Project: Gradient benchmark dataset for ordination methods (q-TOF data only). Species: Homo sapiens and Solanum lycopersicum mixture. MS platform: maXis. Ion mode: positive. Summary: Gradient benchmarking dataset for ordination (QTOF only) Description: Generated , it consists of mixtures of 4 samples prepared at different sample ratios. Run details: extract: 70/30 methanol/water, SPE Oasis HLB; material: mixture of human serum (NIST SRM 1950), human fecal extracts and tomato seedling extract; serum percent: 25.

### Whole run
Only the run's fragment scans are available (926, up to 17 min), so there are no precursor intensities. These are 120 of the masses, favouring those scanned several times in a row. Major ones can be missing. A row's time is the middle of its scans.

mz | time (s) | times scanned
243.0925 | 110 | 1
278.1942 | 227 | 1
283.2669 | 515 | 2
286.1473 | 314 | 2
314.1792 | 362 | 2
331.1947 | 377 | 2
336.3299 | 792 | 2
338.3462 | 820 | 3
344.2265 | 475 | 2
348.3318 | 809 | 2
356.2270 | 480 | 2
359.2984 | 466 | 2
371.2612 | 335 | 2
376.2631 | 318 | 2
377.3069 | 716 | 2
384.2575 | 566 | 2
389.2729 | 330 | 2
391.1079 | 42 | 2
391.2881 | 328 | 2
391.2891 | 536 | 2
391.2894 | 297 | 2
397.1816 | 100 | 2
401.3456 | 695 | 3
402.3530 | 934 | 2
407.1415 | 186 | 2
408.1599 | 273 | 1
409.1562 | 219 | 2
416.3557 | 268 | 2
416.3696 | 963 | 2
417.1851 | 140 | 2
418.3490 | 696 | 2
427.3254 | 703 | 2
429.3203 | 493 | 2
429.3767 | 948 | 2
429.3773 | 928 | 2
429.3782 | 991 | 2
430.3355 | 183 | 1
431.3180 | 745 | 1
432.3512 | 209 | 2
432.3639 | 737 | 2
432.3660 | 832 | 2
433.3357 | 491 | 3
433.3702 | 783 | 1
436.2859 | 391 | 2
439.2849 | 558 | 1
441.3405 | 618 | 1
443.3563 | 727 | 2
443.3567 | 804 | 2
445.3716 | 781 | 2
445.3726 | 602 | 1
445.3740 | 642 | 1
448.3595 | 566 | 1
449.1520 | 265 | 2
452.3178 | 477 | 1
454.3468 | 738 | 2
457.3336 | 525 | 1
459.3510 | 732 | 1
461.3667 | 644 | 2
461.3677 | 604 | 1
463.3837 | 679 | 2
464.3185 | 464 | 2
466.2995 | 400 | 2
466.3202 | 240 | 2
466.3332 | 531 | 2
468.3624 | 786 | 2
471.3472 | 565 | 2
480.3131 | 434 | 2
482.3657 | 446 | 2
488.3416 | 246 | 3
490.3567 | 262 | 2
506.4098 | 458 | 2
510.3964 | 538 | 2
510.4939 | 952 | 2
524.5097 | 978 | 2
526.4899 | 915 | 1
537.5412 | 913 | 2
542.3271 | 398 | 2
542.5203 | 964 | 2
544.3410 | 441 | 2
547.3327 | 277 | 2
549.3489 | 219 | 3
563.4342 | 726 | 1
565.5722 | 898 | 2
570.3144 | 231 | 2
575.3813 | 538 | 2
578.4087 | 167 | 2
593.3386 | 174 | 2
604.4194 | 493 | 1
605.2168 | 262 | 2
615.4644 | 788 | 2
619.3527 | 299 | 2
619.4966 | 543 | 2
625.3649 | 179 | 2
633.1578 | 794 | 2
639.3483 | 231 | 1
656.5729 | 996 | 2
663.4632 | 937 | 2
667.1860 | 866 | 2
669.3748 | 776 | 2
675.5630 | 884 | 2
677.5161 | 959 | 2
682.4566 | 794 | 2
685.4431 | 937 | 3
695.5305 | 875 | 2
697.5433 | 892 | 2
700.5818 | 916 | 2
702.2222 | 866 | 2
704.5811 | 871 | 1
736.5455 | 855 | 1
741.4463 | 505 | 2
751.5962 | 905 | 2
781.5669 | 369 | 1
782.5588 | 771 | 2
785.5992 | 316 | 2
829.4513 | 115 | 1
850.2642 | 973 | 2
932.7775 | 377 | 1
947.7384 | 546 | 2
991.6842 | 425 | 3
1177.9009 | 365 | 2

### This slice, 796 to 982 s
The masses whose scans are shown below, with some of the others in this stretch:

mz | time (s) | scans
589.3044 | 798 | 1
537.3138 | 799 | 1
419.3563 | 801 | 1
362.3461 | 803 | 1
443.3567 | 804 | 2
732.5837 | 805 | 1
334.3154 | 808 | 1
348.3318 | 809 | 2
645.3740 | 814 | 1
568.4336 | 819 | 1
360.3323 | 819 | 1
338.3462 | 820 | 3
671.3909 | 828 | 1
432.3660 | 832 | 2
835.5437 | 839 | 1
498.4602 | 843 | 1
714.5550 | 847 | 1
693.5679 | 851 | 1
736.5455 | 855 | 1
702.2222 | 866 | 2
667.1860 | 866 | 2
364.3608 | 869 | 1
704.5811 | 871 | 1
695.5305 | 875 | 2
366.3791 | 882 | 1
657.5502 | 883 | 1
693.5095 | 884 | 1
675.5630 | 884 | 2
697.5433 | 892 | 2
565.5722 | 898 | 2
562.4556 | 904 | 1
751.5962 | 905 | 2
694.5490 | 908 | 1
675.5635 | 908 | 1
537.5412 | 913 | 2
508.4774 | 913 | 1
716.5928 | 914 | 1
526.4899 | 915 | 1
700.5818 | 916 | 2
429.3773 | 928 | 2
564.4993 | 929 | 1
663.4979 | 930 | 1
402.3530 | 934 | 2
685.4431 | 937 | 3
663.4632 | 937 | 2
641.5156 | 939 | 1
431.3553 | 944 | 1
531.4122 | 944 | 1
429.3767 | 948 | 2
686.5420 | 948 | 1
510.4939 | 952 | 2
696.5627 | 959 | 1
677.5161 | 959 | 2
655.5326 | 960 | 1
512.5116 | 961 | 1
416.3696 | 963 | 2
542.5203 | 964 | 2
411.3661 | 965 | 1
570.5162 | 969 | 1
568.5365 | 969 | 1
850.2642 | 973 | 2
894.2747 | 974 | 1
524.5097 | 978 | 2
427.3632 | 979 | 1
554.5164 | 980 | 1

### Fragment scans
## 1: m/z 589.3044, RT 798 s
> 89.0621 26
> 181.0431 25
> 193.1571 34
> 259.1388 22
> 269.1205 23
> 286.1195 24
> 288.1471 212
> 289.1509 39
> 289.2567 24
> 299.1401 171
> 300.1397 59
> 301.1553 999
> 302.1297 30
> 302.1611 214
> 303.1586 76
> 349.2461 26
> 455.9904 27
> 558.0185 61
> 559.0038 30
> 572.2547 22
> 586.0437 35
Likely formula C33H40N4O6 ([M+H]+, ion C33H41N4O6+). Estimated probability 0.76.
Possible structures for C33H40N4O6 [M+H]+ (probability):
  CCC1=C(C)C(=Cc2[nH]c(Cc3[nH]c(C=C4NC(=O)C(CC)=C4C)c(C)c3CCC(=O)O)c(CCC(=O)O)c2C)NC1=O, p=25%
  CCC1=C(C)C(=Cc2[nH]c(Cc3[nH]c(C=C4NC(=O)C(C)=C4CC)c(C)c3CCC(=O)O)c(CCC(=O)O)c2C)NC1=O, p=20%
  CCC1=C(C)C(=O)N=C1Cc1[nH]c(Cc2[nH]c(CC3=NC(=O)C(C)=C3CC)c(C)c2CCC(=O)O)c(CCC(=O)O)c1C, p=6%
  CCC1=C(C)C(=O)NC1=Cc1[nH]c(Cc2[nH]c(CC3=NC(=O)C(C)=C3CC)c(CCC(=O)O)c2C)c(C)c1CCC(=O)O, p=4%
  other, p=45%

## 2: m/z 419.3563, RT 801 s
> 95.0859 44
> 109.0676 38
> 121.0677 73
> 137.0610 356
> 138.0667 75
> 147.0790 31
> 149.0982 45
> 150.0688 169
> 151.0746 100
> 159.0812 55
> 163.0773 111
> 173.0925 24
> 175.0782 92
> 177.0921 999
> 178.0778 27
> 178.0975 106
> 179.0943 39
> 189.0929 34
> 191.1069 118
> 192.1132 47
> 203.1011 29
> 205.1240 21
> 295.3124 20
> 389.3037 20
Likely formula C27H46O3 ([M+H]+, ion C27H47O3+). Estimated probability 0.89.
Possible structures for C27H46O3 [M+H]+ (probability):
  Cc1cc(O)cc2c1OC(C)(CCCC(C)CCCC(C)CCCC(C)CO)CC2, p=11%
  other, p=89%

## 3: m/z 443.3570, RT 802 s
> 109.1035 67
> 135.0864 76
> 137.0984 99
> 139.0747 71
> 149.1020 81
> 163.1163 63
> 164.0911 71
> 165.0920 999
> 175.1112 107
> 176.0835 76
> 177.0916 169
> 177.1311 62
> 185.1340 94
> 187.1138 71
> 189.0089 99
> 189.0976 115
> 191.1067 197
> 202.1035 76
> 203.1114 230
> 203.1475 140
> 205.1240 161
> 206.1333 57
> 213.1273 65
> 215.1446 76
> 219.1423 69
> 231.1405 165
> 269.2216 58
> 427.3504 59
Ion formula probably C29H47O3+. Estimated probability 0.79.

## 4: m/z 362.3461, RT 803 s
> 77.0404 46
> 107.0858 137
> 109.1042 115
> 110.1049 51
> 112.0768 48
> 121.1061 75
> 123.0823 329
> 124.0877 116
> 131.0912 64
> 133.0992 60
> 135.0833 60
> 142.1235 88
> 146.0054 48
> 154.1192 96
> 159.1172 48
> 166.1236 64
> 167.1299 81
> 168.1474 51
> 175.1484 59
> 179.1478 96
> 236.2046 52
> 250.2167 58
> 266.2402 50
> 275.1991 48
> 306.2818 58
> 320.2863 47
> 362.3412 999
Mass differences fit C4H8 to 306.2818. Ion formula probably C24H44NO+. This scan alone may not settle the call.

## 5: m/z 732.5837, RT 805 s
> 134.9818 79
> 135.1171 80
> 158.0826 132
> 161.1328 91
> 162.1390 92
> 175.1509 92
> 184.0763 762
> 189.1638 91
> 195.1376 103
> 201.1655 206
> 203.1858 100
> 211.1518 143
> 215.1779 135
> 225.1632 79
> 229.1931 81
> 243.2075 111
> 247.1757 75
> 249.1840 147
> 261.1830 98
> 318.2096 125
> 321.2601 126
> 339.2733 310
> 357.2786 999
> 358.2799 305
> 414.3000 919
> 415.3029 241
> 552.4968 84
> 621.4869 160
Small ions: 161.1328 C12H17+, 158.0826 C7H12NO3+, 135.1171 C10H15+. No confident formula. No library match.

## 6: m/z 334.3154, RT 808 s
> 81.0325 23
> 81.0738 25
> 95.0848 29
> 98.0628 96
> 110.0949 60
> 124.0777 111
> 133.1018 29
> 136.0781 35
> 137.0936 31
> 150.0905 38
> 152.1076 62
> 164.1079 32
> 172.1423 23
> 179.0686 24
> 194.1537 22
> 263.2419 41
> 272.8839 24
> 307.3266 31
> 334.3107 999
Small ions: 133.1018 C10H13+. No confident formula. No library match.

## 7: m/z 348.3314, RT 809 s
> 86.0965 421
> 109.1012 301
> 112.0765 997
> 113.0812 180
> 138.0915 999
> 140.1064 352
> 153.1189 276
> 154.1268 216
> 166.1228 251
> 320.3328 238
Small ions: 112.0765 C6H10NO+, 109.1012 C8H13+, 86.0965 C5H12N+. Possible markers: 86.0965 (leucine or isoleucine immonium). No confident formula. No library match.

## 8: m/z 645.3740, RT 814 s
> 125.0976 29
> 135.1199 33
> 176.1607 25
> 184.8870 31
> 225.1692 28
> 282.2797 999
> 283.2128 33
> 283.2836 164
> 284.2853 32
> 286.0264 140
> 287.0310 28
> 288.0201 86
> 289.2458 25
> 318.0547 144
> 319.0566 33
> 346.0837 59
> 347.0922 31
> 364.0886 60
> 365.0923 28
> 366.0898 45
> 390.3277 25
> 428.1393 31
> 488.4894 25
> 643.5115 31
Likely formula C36H53ClN2O6 ([M+H]+, ion C36H54ClN2O6+). Estimated probability 0.79.
Possible structures for C36H53ClN2O6 [M+H]+ (probability):
  CCCCCCCCCCCCCCCC(=O)NCCOCc1nc(C)c(C(=O)OC)c(-c2ccccc2Cl)c1C(=O)OCC (in silico), p=23%
  other, p=77%

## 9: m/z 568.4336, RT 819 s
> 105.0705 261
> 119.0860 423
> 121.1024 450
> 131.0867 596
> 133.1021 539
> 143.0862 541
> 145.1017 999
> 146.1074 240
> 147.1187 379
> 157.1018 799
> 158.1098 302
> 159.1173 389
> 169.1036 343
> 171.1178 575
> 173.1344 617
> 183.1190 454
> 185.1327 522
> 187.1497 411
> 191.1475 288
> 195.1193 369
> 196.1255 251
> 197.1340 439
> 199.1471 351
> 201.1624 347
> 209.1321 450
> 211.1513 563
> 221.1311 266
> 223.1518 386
Small ions: 171.1178 C13H15+, 157.1018 C12H13+, 145.1017 C11H13+, 143.0862 C11H11+, 131.0867 C10H11+. No confident formula. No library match.

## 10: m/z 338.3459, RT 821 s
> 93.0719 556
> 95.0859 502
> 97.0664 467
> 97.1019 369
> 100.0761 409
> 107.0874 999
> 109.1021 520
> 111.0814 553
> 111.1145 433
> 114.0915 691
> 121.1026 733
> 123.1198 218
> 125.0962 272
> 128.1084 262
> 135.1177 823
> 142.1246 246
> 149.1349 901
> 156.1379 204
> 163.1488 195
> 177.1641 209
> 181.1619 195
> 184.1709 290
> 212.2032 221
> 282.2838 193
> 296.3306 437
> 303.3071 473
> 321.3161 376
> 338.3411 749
Mass differences fit H2O + NH3 to 303.3071. Small ions: 135.1177 C10H15+, 111.0814 C7H11O+, 109.1021 C8H13+, 100.0761 C5H10NO+, 95.0859 C7H11+. No confident formula. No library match.

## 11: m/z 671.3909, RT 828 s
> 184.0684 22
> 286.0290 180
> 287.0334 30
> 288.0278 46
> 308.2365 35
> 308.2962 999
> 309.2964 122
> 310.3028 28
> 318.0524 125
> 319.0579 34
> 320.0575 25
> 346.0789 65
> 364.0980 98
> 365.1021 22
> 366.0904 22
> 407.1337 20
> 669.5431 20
Ion formula probably C38H56ClN2O6+. Estimated probability 0.57.
Possible structures for C38H55ClN2O6 [M+H]+ (probability):
  CCCCCCCCC=CCCCCCCCC(=O)NCCOCc1nc(C)c(C(=O)OC)c(-c2ccccc2Cl)c1C(=O)OCC (in silico), p=21%
  other, p=79%

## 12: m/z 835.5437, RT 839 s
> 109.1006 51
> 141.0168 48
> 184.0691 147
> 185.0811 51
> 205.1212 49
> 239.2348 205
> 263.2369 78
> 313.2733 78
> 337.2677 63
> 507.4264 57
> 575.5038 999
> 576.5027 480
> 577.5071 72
Likely formula C43H79O13P ([M+H]+, ion C43H80O13P+). Estimated probability 0.93.

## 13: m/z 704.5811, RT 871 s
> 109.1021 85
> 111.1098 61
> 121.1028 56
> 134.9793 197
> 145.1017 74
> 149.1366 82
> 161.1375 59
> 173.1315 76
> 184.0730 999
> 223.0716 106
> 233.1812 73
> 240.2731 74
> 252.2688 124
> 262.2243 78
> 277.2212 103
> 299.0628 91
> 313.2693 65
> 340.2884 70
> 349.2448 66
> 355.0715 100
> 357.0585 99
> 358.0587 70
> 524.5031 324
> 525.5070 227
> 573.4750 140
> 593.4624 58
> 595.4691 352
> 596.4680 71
Small ions: 145.1017 C11H13+, 109.1021 C8H13+. No confident formula. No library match.

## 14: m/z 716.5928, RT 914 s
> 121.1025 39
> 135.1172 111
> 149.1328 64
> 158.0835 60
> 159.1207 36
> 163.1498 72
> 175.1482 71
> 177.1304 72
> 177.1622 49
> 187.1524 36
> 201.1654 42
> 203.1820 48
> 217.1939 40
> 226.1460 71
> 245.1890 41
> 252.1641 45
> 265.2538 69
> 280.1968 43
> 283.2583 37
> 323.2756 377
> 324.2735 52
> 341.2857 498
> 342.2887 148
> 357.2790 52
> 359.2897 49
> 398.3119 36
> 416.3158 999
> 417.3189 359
Composition C44H78NO6+; not identified further. Estimated probability 0.91.

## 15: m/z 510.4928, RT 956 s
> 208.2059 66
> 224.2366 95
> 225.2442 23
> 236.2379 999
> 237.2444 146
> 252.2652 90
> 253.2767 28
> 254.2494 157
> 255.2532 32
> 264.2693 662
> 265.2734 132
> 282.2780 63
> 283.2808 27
A weak lead: Cer 32:1;O2, C32H63NO3, [M+H]+. Estimated probability 0.53.

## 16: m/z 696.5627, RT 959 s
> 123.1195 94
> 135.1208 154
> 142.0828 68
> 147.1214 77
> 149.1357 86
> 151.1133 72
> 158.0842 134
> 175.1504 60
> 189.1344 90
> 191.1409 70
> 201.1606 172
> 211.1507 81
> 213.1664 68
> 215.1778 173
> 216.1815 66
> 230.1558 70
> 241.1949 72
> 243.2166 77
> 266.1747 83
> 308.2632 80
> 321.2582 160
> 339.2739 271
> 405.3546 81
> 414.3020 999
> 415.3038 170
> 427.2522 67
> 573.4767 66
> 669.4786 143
Composition C44H74NO5+; not identified further.

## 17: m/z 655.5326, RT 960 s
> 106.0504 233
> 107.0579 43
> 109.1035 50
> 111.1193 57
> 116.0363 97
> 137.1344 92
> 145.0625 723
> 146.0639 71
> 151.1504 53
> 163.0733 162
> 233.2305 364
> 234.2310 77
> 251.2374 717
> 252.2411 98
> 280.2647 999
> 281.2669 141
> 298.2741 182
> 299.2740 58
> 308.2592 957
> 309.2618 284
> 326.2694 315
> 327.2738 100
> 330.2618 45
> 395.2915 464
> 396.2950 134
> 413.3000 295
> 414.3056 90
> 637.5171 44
Likely formula C37H70N2O7 ([M+H]+, ion C37H71N2O7+). This scan alone may not settle the call. Estimated probability 0.93.

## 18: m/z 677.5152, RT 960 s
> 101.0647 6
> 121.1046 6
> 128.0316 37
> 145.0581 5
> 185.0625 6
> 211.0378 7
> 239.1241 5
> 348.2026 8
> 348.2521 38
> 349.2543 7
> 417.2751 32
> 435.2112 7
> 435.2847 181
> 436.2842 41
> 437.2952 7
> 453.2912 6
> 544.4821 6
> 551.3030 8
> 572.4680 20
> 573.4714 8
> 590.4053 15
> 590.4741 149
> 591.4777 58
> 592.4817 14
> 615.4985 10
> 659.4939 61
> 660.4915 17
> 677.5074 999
Elutes with scan 17, and together they fit one molecule, C37H70N2O7, as [M+H]+ there and [M+Na]+ here. That would make the ion C37H70N2NaO7+.
Possible structures for C37H70N2O7 [M+Na]+ (probability):
  CC(C)CCCCCCCCCCCC(=O)OC(CCCCCCCCCCCC(C)C)CC(=O)NCC(=O)NC(CO)C(=O)O, p=48%
  NAGlySer 15:0/17:0, CCCCCCCCCCCCCCC(=O)OC(CCCCCCCC)CCCCCCCC(=O)NCC(=O)NC(CO)C(=O)O, p=7%
  CCCC(C)CCCCCCCCCC(CC(=O)NCC(=O)NC(CO)C(=O)O)OC(=O)CCCCCCCCCCCC(C)C, p=5%
  other, p=40%

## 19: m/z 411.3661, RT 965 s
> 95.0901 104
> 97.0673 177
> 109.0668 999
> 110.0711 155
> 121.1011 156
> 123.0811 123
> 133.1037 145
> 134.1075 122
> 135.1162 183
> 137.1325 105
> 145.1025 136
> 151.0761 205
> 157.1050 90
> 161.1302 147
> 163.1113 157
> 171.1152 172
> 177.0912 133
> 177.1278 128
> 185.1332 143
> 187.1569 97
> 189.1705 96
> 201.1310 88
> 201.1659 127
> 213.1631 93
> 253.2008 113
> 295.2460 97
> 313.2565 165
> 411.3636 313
Ion formula probably C29H47O+. This scan alone may not settle the call. Much of the strong signal is not assigned to this ion.

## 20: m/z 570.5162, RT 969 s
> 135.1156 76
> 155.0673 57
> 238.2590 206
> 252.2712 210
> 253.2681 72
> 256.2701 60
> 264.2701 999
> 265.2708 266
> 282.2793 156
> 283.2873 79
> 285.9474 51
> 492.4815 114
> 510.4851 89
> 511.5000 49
Composition C34H68NO5+; not identified further. This scan alone may not settle the call. Estimated probability 0.95.

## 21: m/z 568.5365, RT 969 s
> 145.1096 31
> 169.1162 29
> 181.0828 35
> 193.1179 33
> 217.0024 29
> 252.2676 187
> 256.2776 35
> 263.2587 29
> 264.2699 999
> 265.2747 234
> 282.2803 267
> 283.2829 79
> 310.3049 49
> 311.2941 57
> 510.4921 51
Likely formula C35H69NO4 ([M+H]+, ion C35H70NO4+). This scan alone may not settle the call. Estimated probability 0.71.
Possible structures for C35H69NO4 [M+H]+ (probability):
  CCCCCCCCCCCCCC=CC(O)C(CO)NC(=O)CCCCCCCCCCCCCCCOC, p=29%
  other, p=71%

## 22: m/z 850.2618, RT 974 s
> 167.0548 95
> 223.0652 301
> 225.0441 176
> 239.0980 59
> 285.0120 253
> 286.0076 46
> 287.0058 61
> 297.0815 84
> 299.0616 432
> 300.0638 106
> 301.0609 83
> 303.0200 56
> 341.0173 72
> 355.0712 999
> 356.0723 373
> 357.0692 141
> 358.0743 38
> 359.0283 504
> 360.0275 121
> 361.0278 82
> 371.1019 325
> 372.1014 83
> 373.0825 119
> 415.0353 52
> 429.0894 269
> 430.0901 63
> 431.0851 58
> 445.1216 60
Likely siloxane background ion. Estimated probability 0.95.

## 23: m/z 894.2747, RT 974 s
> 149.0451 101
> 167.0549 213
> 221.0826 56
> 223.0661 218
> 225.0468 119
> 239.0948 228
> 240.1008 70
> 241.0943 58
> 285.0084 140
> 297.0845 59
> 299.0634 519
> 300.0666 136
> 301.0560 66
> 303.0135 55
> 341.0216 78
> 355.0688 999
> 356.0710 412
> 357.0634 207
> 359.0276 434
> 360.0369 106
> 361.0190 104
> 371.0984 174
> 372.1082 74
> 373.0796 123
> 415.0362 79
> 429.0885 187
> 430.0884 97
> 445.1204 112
Likely siloxane background ion. Estimated probability 0.95.

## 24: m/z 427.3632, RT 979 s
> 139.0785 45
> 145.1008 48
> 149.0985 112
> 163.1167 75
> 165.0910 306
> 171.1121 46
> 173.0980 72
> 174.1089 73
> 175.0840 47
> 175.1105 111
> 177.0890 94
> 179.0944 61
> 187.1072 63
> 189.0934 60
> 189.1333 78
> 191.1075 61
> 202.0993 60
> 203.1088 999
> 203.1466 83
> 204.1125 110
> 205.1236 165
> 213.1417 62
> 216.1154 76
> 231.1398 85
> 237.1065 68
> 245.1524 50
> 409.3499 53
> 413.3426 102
Ion formula probably C29H47O2+. This scan alone may not settle the call. Much of the strong signal is not assigned to this ion.

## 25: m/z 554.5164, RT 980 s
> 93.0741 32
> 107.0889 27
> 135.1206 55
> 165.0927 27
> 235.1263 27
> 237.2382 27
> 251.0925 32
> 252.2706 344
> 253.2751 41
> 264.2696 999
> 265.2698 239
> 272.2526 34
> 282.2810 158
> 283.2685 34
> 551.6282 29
Likely formula C34H67NO4 ([M+H]+, ion C34H68NO4+). Estimated probability 0.98.

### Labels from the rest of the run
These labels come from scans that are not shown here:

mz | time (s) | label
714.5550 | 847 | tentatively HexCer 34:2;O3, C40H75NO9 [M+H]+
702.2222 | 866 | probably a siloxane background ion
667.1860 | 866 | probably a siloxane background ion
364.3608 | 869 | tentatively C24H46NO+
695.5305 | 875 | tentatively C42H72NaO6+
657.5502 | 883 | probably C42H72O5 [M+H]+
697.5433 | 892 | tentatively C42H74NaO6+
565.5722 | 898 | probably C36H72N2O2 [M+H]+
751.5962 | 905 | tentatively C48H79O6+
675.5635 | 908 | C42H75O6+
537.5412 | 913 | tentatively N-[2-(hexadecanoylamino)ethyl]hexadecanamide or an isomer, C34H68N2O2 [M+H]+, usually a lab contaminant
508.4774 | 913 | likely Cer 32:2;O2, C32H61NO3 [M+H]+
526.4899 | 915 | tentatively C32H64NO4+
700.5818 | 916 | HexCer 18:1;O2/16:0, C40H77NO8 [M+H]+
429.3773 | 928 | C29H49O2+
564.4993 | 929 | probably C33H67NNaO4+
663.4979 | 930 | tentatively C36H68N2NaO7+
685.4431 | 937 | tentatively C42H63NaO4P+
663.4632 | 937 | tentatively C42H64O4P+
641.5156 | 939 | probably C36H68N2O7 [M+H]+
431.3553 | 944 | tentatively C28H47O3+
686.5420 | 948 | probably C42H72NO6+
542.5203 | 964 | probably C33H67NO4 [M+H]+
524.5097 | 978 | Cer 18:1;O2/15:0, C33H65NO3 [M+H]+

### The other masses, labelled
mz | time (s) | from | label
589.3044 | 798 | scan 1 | probably C33H40N4O6 [M+H]+
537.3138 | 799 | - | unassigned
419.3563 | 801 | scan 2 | probably C27H46O3 [M+H]+
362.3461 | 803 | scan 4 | tentatively C24H44NO+
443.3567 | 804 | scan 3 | tentatively C29H47O3+
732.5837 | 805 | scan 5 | unassigned
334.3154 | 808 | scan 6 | unassigned
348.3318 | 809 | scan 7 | unassigned
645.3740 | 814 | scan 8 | probably C36H53ClN2O6 [M+H]+
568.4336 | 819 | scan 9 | unassigned
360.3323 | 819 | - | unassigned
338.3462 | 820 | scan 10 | unassigned
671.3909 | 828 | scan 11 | tentatively C38H56ClN2O6+
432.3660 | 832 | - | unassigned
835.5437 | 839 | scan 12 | probably C43H79O13P [M+H]+
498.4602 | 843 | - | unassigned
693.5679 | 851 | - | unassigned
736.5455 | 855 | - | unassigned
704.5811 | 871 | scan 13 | unassigned
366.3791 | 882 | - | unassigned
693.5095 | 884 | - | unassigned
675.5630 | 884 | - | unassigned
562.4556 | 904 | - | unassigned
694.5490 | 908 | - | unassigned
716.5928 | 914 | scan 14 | C44H78NO6+
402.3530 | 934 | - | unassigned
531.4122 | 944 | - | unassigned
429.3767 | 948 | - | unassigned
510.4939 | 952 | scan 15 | tentatively Cer 32:1;O2, C32H63NO3 [M+H]+
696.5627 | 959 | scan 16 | probably C44H74NO5+
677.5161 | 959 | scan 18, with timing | probably [M+Na]+ of the molecule that gives 655.5326 (C37H70N2O7)
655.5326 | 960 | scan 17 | probably C37H70N2O7 [M+H]+
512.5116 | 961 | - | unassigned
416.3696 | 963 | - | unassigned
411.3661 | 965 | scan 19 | tentatively C29H47O+ (the spectrum may be mixed)
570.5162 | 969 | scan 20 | probably C34H68NO5+
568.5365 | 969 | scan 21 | probably C35H69NO4 [M+H]+
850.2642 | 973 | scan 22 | probably a siloxane background ion
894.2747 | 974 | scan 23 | probably a siloxane background ion
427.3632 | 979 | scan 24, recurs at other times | tentatively C29H47O2+ (the spectrum may be mixed) (perhaps background, or a peak's tail)
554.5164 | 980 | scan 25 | probably C34H67NO4 [M+H]+

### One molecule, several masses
- At 960 s, 2 masses probably come from one molecule, C37H70N2O7: 655.5326 [M+H]+ and 677.5161 [M+Na]+.